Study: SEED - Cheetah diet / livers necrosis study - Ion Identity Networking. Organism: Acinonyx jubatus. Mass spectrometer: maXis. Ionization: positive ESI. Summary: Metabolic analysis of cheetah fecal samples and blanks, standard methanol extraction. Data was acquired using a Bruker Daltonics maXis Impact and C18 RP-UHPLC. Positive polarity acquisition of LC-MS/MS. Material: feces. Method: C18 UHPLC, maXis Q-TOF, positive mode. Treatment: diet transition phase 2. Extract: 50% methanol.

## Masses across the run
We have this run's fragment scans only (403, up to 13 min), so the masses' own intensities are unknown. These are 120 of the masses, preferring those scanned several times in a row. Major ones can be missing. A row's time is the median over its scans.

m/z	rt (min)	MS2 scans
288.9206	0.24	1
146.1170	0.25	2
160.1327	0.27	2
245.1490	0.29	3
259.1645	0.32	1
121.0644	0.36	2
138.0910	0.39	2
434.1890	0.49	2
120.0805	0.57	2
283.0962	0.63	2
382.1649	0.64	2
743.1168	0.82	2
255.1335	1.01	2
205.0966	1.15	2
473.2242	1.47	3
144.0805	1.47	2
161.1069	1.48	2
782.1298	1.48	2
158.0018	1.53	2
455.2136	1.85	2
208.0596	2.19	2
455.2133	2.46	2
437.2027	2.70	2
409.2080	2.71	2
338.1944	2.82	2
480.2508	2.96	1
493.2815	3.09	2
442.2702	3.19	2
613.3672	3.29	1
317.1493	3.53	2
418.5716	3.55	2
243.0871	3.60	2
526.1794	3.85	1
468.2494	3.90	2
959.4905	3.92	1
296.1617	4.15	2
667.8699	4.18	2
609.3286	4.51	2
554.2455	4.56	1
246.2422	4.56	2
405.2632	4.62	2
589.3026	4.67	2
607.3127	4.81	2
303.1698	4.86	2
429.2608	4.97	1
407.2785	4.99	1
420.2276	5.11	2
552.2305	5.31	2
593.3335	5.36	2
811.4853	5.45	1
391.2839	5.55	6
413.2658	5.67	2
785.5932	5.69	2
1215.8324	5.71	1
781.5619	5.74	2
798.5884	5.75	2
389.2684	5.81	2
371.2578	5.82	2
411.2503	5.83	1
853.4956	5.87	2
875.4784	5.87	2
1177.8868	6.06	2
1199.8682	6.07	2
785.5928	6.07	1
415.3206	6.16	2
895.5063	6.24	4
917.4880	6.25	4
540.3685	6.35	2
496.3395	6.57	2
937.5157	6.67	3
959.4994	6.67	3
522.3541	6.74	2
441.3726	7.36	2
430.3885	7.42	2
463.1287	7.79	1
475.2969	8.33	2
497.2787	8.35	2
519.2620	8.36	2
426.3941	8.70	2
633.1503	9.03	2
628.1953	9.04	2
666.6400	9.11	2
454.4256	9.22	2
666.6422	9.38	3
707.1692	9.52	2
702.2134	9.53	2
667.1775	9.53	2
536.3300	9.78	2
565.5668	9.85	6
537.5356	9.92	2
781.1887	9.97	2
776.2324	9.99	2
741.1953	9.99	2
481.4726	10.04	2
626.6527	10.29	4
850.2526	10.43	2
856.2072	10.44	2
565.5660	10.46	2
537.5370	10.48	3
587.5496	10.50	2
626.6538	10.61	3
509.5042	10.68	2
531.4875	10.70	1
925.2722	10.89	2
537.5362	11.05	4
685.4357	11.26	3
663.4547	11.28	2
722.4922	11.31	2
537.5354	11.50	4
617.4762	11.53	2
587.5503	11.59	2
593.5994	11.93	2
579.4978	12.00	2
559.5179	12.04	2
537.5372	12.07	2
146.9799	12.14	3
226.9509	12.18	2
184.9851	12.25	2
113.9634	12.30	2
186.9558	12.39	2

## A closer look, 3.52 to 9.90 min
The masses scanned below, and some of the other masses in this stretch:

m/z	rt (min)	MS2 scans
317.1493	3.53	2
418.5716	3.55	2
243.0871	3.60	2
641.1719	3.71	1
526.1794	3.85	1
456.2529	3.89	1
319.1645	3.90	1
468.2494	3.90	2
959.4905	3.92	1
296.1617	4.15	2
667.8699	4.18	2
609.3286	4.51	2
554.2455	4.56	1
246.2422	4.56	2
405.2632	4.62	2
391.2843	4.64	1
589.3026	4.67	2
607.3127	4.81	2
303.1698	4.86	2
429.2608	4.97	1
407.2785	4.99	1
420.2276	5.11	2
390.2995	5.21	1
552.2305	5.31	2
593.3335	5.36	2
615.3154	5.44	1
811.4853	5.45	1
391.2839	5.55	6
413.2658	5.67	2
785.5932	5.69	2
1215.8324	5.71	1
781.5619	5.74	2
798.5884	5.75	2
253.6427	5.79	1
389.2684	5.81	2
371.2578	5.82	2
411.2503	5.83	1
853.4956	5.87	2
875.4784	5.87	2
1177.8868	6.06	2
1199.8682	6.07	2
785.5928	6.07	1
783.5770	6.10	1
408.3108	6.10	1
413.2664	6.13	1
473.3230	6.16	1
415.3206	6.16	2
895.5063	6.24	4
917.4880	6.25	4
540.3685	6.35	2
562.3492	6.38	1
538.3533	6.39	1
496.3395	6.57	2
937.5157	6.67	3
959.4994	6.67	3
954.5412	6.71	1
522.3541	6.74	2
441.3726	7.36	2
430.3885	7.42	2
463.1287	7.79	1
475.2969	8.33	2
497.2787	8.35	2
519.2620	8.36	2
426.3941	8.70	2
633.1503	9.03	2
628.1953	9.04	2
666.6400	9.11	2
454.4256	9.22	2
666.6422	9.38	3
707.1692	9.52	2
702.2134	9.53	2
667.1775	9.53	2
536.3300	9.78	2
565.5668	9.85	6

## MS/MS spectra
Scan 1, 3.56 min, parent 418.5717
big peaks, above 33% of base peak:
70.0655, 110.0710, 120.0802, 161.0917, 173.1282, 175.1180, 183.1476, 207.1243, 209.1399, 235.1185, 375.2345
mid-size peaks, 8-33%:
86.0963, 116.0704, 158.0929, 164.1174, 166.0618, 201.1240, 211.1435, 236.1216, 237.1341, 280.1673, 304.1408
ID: Small ions: 173.1282 C8H17N2O2+, 161.0917 C6H13N2O3+, 120.0802 C8H10N+, 110.0710 C5H8N3+, 70.0655 C4H8N+. Possible markers: 120.0802 (phenylalanine immonium), 110.0710 (histidine immonium), 70.0655 (proline immonium).

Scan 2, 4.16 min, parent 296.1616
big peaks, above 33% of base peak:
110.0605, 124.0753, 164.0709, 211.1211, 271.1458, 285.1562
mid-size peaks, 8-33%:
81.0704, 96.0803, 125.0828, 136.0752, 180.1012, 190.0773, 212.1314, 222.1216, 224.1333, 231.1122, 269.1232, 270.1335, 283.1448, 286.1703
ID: Small ions: 110.0605 C6H8NO+, 96.0803 C6H10N+, 81.0704 C6H9+.

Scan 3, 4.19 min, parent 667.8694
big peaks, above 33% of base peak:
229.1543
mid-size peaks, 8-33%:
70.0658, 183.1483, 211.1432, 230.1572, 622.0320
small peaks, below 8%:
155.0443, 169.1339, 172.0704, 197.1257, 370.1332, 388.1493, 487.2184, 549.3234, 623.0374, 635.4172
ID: Small ions: 169.1339 C9H17N2O+, 70.0658 C4H8N+.

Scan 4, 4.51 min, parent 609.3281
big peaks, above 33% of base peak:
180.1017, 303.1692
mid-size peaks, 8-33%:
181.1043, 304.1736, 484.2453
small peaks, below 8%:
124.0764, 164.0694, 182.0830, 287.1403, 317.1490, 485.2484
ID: Fragment formulas: 303.1692 C17H23N2O3+, 180.1017 C10H14NO2+. Ion C33H45N4O7+, likely [M+H]+ of C33H44N4O7; structure open. Likely class: Tetrapyrroles and derivatives.

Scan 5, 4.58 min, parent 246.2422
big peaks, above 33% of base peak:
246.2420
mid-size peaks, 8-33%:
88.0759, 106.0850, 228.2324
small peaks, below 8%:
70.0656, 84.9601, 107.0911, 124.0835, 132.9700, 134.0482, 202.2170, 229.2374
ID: Precursor loses H2O to 228.2324. The ion is C14H32NO2+. This scan alone may not settle the call.

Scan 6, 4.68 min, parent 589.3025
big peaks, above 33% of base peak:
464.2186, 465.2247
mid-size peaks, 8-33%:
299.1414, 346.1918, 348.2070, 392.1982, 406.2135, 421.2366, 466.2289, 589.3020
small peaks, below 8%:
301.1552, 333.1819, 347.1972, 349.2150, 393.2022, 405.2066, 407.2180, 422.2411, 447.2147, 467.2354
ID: Fragment formulas: 465.2247 C28H33O6+, 348.2070 C22H26N3O+, 299.1414 C22H19O+. Ion C33H41N4O6+, likely [M+H]+ of C33H40N4O6; structure open. Likely class: Tetrapyrroles and derivatives.
Ranked candidates for C33H40N4O6 [M+H]+: CC=C1C(=CC2=NC(=Cc3[nH]c(CC4NC(=O)C(CC)=C4C)c(C)c3CCC(=O)O)C(CCC(=O)O)=C2C)NC(=O)C1C (in silico): 0.13; none of these: 0.87

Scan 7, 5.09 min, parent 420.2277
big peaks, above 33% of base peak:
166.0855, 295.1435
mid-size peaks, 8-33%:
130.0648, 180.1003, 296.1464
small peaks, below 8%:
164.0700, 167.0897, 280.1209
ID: Assigned ions: 295.1435 C18H19N2O2+, 166.0855 C9H12NO2+. Ion formula probably C25H30N3O3+.

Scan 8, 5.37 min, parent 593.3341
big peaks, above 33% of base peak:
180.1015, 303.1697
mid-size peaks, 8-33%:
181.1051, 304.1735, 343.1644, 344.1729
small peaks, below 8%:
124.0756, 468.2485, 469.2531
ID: Fragments: 468.2485 C26H34N3O5+, 343.1644 C19H23N2O4+, 303.1697 C17H23N2O3+, 180.1015 C10H14NO2+. [M+H]+ of C33H44N4O6; best candidate, uncertain: Urobilinogen, CCC1=C(C)C(Cc2[nH]c(Cc3[nH]c(CC4NC(=O)C(C)=C4CC)c(C)c3CCC(=O)O)c(CCC(=O)O)c2C)NC1=O.
Ranked candidates for C33H44N4O6 [M+H]+: Urobilinogen, CCC1=C(C)C(Cc2[nH]c(Cc3[nH]c(CC4NC(=O)C(C)=C4CC)c(C)c3CCC(=O)O)c(CCC(=O)O)c2C)NC1=O: 0.65; CCC1=C(C)C(Cc2[nH]c(Cc3[nH]c(CC4NC(=O)C(CC)=C4C)c(C)c3CCC(=O)O)c(CCC(=O)O)c2C)NC1=O: 0.06; none of these: 0.29

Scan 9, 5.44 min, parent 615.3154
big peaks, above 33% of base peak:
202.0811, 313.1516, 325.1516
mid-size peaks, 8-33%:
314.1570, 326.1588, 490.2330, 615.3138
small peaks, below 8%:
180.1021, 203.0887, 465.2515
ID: Appears at about the same time as scan 8, and together they fit one molecule, C33H44N4O6, as [M+H]+ there and [M+Na]+ here. Assigned ions: 325.1516 C17H22N2NaO3+, 313.1516 C16H22N2NaO3+. Likely Urobilinogen, CCC1=C(C)C(Cc2[nH]c(Cc3[nH]c(CC4NC(=O)C(C)=C4CC)c(C)c3CCC(=O)O)c(CCC(=O)O)c2C)NC1=O (C33H44N4O6, [M+Na]+). Likely class: Tetrapyrroles and derivatives.
Ranked candidates for C33H44N4O6 [M+Na]+: Urobilinogen, CCC1=C(C)C(Cc2[nH]c(Cc3[nH]c(CC4NC(=O)C(C)=C4CC)c(C)c3CCC(=O)O)c(CCC(=O)O)c2C)NC1=O: 0.71; CCC1=C(C)C(Cc2[nH]c(Cc3[nH]c(CC4NC(=O)C(CC)=C4C)c(C)c3CCC(=O)O)c(CCC(=O)O)c2C)NC1=O: 0.08; none of these: 0.21

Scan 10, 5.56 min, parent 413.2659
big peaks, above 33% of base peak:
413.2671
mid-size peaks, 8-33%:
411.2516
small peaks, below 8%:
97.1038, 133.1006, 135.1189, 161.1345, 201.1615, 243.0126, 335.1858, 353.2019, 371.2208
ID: Ion formula probably C24H38NaO4+.

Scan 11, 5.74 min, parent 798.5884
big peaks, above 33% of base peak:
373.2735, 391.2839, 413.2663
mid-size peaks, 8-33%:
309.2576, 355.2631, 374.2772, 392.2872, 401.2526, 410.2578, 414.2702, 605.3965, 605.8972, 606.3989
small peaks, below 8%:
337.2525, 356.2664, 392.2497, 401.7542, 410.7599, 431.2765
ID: Ion formula probably C48H80NO8+. Another ion of the same compound would help confirm this.

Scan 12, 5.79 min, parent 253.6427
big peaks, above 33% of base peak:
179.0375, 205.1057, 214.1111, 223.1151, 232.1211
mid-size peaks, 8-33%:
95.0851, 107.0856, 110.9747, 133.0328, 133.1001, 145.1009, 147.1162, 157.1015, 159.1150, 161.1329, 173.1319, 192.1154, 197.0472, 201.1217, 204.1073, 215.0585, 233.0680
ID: No annotation.

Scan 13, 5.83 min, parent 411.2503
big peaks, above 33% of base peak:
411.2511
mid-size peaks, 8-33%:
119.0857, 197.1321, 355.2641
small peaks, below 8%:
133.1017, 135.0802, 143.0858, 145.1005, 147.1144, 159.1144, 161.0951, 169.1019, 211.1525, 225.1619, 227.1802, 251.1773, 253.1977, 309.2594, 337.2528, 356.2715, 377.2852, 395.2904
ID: Fragments: 197.1321 C15H17+, 145.1005 C11H13+, 143.0858 C11H11+, 119.0857 C9H11+. Ion C24H36NaO4+, likely [M+Na]+ of C24H36O4; structure open. Likely class: Steroids and steroid derivatives.
Ranked candidates for C24H36O4 [M+Na]+: 3,12-Diketocholanic acid, CC(CCC(=O)O)C1CCC2C3CCC4CC(=O)CCC4(C)C3CC(=O)C12C: 0.39; 7alpha-hydroxy-3-oxochol-4-en-24-oate, CC(CCC(=O)O)C1CCC2C3C(O)CC4=CC(=O)CCC4(C)C3CCC12C: 0.16; 3,6-Diketocholanic acid, CC(CCC(=O)O)C1CCC2C3CC(=O)C4CC(=O)CCC4(C)C3CCC12C: 0.08; CC(CCC(=O)O)C1CC(=O)C2=C3CCC4CC(O)CCC4(C)C3CCC21C: 0.05; none of these: 0.32

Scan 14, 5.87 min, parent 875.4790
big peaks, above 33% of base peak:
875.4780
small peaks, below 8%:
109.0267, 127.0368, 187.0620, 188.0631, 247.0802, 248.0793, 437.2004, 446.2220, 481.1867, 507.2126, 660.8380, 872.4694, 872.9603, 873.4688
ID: Ion formula probably C45H72NaO15+. This scan alone may not settle the call.

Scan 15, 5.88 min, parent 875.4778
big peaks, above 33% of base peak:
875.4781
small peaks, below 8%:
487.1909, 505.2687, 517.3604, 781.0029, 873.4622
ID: Ion formula probably C45H72NaO15+. This scan alone may not settle the call.

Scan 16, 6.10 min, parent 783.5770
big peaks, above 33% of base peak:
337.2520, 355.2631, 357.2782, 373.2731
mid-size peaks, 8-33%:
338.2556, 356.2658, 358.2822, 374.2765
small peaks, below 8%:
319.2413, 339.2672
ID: Peaks explained: 373.2731 C24H37O3+, 357.2782 C24H37O2+, 355.2631 C24H35O2+. [M+H]+ of C48H78O8; a weak lead is CC(CCC(=O)O)C1CCC2C3C(O)CC4CC(OC(=O)CCC(C)C5CCC6C7C(O)CC8CC(O)CCC8(C)C7CC(O)C56C)CCC4(C)C3CCC12C or something close to it.
Ranked candidates for C48H78O8 [M+H]+: CC(CCC(=O)O)C1CCC2C3C(O)CC4CC(OC(=O)CCC(C)C5CCC6C7C(O)CC8CC(O)CCC8(C)C7CC(O)C56C)CCC4(C)C3CCC12C: 0.38; CC(CCC(=O)OC1CCC2(C)C(C1)CC(O)C1C2CC(O)C2(C)C(C(C)CCC(=O)O)CCC12)C1CCC2C3CCC4CC(O)CCC4(C)C3CC(O)C12C: 0.10; CC(CCC(=O)OC1CCC2(C)C(C1)CC(O)C1C2CC(O)C2(C)C(C(C)CCC(=O)O)CCC12)C1CCC2C3C(O)CC4CC(O)CCC4(C)C3CCC12C: 0.07; none of these: 0.45

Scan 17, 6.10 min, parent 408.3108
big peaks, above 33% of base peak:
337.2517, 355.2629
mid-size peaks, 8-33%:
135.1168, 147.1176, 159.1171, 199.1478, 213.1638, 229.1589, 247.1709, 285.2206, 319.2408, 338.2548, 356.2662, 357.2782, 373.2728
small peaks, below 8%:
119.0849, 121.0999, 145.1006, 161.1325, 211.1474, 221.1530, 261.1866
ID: Precursor loses H2O + NH3 to 373.2728. Assigned product ions: 373.2728 C24H37O3+, 355.2629 C24H35O2+, 337.2517 C24H33O+, 319.2408 C24H31+, 213.1638 C16H21+, 159.1171 C12H15+. [M+NH4]+ of C24H38O4; a weak lead is 7alpha-hydroxy-3-oxo-5beta-cholan-24-oate, CC(CCC(=O)O)C1CCC2C3C(O)CC4CC(=O)CCC4(C)C3CCC12C or something close to it.
Ranked candidates for C24H38O4 [M+NH4]+: 7alpha-hydroxy-3-oxo-5beta-cholan-24-oate, CC(CCC(=O)O)C1CCC2C3C(O)CC4CC(=O)CCC4(C)C3CCC12C: 0.41; 12alpha-hydroxy-3-oxo-5beta-cholan-24-oate, CC(CCC(=O)O)C1CCC2C3CCC4CC(=O)CCC4(C)C3CC(O)C12C: 0.24; 3beta-Hydroxy-11-oxo-5beta-cholan-24-oic Acid, CC(CCC(=O)O)C1CCC2C3CCC4CC(O)CCC4(C)C3C(=O)CC12C: 0.06; CC(CCC(=O)O)C1CCC2C3CC(=O)C4CC(O)CCC4(C)C3CCC12C: 0.05; none of these: 0.24

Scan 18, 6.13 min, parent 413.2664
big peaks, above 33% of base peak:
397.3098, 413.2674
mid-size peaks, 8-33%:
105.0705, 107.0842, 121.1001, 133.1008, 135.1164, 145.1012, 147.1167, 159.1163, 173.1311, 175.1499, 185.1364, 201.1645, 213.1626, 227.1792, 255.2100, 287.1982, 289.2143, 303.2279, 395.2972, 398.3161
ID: Comes out with scan 17, and together they fit one molecule, C24H38O4, as [M+NH4]+ there and [M+Na]+ here. That would make the ion C24H38NaO4+.
Ranked candidates for C24H38O4 [M+Na]+: Apocholic acid, CC(CCC(=O)O)C1CCC2=C3CCC4CC(O)CCC4(C)C3CC(O)C21C: 0.29; 7alpha,12alpha-Dihydroxy-5beta-chol-2-en-24-oic Acid, CC(CCC(=O)O)C1CCC2C3C(O)CC4CC=CCC4(C)C3CC(O)C12C: 0.05; none of these: 0.66

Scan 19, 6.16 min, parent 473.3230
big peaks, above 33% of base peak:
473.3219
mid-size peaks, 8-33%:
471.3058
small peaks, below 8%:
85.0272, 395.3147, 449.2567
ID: Ion formula probably C27H46NaO5+.

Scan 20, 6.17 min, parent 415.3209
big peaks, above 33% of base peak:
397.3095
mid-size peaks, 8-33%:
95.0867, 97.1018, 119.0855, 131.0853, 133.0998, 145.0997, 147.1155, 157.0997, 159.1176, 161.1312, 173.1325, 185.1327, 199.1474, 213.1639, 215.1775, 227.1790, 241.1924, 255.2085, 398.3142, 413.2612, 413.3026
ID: Precursor loses H2O to 397.3095. Ion formula probably C27H43O3+. Another ion of the same compound would help confirm this.

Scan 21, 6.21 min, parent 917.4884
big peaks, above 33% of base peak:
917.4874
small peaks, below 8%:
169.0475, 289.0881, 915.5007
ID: Ion formula probably C47H74NaO16+. This scan alone may not settle the call.

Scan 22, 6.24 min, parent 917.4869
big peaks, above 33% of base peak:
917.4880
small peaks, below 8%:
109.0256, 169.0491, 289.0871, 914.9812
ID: Ion formula probably C47H74NaO16+. This scan alone may not settle the call.

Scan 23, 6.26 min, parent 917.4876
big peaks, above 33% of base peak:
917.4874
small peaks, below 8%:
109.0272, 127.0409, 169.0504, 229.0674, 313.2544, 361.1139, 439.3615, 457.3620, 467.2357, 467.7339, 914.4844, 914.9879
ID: Ion formula probably C47H74NaO16+. This scan alone may not settle the call.

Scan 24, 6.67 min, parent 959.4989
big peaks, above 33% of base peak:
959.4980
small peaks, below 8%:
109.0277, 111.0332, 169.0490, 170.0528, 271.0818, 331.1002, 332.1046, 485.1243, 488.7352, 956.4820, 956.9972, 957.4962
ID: Ion formula probably C49H76NaO17+. This scan alone may not settle the call.

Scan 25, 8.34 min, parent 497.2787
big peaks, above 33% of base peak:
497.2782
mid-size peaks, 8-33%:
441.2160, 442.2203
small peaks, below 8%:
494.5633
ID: Precursor loses C4H8 to 441.2160. [M+Na]+ of C28H43O4P; best candidate, uncertain: bis(2,4-ditert-butylphenyl) hydrogen phosphate, CC(C)(C)c1ccc(OP(=O)(O)Oc2ccc(C(C)(C)C)cc2C(C)(C)C)c(C(C)(C)C)c1. Likely class: Organic phosphoric acids and derivatives. Another ion of the same compound would help confirm this.

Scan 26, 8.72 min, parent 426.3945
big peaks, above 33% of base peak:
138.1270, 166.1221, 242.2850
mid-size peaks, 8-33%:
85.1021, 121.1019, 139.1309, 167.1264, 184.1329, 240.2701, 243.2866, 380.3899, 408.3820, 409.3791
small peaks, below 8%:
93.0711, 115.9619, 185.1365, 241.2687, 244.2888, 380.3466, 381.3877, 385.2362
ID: Precursor loses H2O to 408.3820, CH2O2 to 380.3899. Small ions: 138.1270 C9H16N+.

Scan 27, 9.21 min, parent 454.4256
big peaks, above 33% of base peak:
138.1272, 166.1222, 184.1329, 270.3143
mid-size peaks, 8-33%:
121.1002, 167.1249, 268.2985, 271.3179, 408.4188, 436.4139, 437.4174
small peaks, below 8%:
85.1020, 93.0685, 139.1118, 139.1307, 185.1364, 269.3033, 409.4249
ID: Precursor loses H2O to 436.4139, CH2O2 to 408.4188. Fragment formulas: 408.4188 C27H54NO+, 270.3143 C18H40N+, 268.2985 C18H38N+, 184.1329 C10H18NO2+, 166.1222 C10H16NO+, 138.1272 C9H16N+. [M+H]+ of C28H55NO3; a weak lead is 10-(octadecylamino)-10-oxodecanoic acid, CCCCCCCCCCCCCCCCCCNC(=O)CCCCCCCCC(=O)O or something close to it. Likely class: Fatty Acyls.

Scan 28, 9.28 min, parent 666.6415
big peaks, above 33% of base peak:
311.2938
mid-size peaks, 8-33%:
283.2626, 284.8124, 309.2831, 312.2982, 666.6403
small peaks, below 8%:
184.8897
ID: Peaks explained: 311.2938 C20H39O2+, 283.2626 C18H35O2+. Ion formula probably C42H84NO4+.

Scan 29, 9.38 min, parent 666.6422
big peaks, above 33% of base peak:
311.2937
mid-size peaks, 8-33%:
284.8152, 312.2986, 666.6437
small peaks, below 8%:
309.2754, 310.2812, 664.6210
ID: Ion formula probably C42H84NO4+.

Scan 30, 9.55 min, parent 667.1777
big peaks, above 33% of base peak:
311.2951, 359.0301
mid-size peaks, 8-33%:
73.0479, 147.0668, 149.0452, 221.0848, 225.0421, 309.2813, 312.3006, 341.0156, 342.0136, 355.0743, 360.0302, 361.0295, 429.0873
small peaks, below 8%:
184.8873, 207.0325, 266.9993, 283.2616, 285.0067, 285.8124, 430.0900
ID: Reads as siloxane background ion.

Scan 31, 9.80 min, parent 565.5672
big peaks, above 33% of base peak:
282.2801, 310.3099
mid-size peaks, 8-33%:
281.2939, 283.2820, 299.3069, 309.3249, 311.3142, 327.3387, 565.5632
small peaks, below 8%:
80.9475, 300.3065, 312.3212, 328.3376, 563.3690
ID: Ion formula probably C36H73N2O2+. The call may need more than this one scan.

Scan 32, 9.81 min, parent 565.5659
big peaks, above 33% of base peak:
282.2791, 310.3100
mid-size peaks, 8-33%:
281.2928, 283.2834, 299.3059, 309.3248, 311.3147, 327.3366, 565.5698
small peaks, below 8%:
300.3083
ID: Peaks explained: 310.3100 C20H40NO+, 282.2791 C18H36NO+. [M+H]+ of C36H72N2O2; probably N-[2-(hexadecanoylamino)ethyl]octadecanamide, CCCCCCCCCCCCCCCCCC(=O)NCCNC(=O)CCCCCCCCCCCCCCC or a near isomer. Likely class: Fatty Acyls.

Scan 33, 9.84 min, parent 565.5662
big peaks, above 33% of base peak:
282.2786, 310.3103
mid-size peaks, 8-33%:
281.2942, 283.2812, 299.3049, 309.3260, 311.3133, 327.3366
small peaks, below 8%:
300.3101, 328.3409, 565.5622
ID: Peaks explained: 327.3366 C20H43N2O+, 310.3103 C20H40NO+, 309.3260 C20H41N2+, 299.3049 C18H39N2O+, 282.2786 C18H36NO+, 281.2942 C18H37N2+. [M+H]+ of C36H72N2O2; probably N-[2-(hexadecanoylamino)ethyl]octadecanamide, CCCCCCCCCCCCCCCCCC(=O)NCCNC(=O)CCCCCCCCCCCCCCC or a near isomer. Likely class: Fatty Acyls.

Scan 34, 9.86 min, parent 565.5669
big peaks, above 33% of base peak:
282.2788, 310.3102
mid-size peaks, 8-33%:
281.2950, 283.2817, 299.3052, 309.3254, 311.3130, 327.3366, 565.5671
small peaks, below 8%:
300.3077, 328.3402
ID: Assigned product ions: 310.3102 C20H40NO+, 299.3052 C18H39N2O+, 282.2788 C18H36NO+. [M+H]+ of C36H72N2O2; probably N-[2-(hexadecanoylamino)ethyl]octadecanamide, CCCCCCCCCCCCCCCCCC(=O)NCCNC(=O)CCCCCCCCCCCCCCC or a near isomer.

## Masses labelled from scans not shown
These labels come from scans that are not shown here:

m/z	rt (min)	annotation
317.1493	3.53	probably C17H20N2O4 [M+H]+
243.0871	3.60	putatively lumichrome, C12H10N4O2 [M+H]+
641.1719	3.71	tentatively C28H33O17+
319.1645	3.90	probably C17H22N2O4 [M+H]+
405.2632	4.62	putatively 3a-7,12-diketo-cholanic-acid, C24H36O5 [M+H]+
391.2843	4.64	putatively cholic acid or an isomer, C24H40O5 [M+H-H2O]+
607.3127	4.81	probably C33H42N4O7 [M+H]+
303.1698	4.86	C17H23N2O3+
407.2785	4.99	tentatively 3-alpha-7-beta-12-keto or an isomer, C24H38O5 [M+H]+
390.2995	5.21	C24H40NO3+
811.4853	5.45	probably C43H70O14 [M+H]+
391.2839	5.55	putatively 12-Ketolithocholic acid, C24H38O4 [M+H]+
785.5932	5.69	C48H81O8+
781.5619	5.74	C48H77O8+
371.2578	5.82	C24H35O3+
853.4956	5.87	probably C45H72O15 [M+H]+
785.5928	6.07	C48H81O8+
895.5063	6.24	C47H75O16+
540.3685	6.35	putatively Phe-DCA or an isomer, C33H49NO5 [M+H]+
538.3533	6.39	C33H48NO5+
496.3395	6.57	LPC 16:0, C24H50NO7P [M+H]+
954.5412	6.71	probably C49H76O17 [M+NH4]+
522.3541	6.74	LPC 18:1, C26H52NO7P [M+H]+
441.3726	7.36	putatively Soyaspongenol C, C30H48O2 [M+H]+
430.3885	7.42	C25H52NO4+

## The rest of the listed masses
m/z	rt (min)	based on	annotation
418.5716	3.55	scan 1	unlabelled
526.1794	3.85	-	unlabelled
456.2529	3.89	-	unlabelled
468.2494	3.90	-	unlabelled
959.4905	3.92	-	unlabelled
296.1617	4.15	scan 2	unlabelled
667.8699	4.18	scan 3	unlabelled
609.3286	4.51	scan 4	probably C33H44N4O7 [M+H]+
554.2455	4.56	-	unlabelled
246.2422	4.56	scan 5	probably C14H32NO2+
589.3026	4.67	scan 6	probably C33H40N4O6 [M+H]+
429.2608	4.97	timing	probably [M+Na]+ of the molecule that gives 407.2785 (tentatively 3-alpha-7-beta-12-keto or an isomer)
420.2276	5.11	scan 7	tentatively C25H30N3O3+
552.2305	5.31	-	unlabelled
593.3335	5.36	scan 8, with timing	probably [M+H]+ of the molecule that gives 615.3154 (likely Urobilinogen)
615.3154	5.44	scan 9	likely Urobilinogen, C33H44N4O6 [M+Na]+
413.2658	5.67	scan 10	tentatively C24H38NaO4+
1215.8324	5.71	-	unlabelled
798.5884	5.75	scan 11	tentatively C48H80NO8+
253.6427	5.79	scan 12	unlabelled
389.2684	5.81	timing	probably [M+H]+ of the molecule that gives 411.2503 (C24H36O4)
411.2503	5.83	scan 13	probably C24H36O4 [M+Na]+
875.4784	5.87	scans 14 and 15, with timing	probably [M+Na]+ of the molecule that gives 853.4956 (C45H72O15)
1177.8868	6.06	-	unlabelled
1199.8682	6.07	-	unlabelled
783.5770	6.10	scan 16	tentatively CC(CCC(=O)O)C1CCC2C3C(O)CC4CC(OC(=O)CCC(C)C5CCC6C7C(O)CC8CC(O)CCC8(C)C7CC(O)C56C)CCC4(C)C3CCC12C or an isomer, C48H78O8 [M+H]+
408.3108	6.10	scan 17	tentatively 7alpha-hydroxy-3-oxo-5beta-cholan-24-oate or an isomer, C24H38O4 [M+NH4]+
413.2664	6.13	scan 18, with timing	probably [M+Na]+ of the molecule that gives 408.3108 (tentatively 7alpha-hydroxy-3-oxo-5beta-cholan-24-oate or an isomer)
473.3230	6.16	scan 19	tentatively C27H46NaO5+
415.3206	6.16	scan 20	tentatively C27H43O3+
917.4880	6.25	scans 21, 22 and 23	tentatively C47H74NaO16+
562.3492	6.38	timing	probably [M+Na]+ of the molecule that gives 540.3685 (putatively Phe-DCA or an isomer)
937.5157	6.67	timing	probably [M+H]+ of the molecule that gives 954.5412 (C49H76O17)
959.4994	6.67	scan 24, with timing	probably [M+Na]+ of the molecule that gives 954.5412 (C49H76O17)
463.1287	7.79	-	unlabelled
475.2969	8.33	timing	probably [M+H]+ of the molecule that gives 497.2787 (C28H43O4P), usually a lab contaminant
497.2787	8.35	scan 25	tentatively bis(2,4-ditert-butylphenyl) hydrogen phosphate, C28H43O4P [M+Na]+, usually a lab contaminant
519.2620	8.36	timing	probably [M+2Na-H]+ of the molecule that gives 497.2787 (C28H43O4P), usually a lab contaminant
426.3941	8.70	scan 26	unlabelled
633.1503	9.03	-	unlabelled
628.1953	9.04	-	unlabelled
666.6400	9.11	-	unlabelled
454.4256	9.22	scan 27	tentatively 10-(octadecylamino)-10-oxodecanoic acid or an isomer, C28H55NO3 [M+H]+, usually a lab contaminant
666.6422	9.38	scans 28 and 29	tentatively C42H84NO4+
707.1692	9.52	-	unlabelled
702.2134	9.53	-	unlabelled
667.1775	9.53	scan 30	probably a siloxane background ion
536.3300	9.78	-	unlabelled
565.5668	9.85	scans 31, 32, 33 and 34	likely N-[2-(hexadecanoylamino)ethyl]octadecanamide or an isomer, C36H72N2O2 [M+H]+, usually a lab contaminant

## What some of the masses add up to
- At 4.99 min, 2 masses probably come from one molecule, tentatively 3-alpha-7-beta-12-keto or an isomer (C24H38O5): 407.2785 [M+H]+ and 429.2608 [M+Na]+.
- At 5.44 min, 2 masses probably come from one molecule, likely Urobilinogen (C33H44N4O6): 615.3154 [M+Na]+ and 593.3335 [M+H]+.
- At 5.83 min, 2 masses probably come from one molecule, C24H36O4: 411.2503 [M+Na]+ and 389.2684 [M+H]+.
- At 5.87 min, 2 masses probably come from one molecule, C45H72O15: 853.4956 [M+H]+ and 875.4784 [M+Na]+.
- At 6.10 min, 2 masses probably come from one molecule, tentatively 7alpha-hydroxy-3-oxo-5beta-cholan-24-oate or an isomer (C24H38O4): 408.3108 [M+NH4]+ and 413.2664 [M+Na]+.
- At 6.35 min, 2 masses probably come from one molecule, putatively Phe-DCA or an isomer (C33H49NO5): 540.3685 [M+H]+ and 562.3492 [M+Na]+.
- At 6.71 min, 3 masses probably come from one molecule, C49H76O17: 954.5412 [M+NH4]+, 937.5157 [M+H]+ and 959.4994 [M+Na]+.
- At 8.35 min, 3 masses probably come from one molecule, tentatively bis(2,4-ditert-butylphenyl) hydrogen phosphate (C28H43O4P), usually a lab contaminant: 497.2787 [M+Na]+, 475.2969 [M+H]+ and 519.2620 [M+2Na-H]+.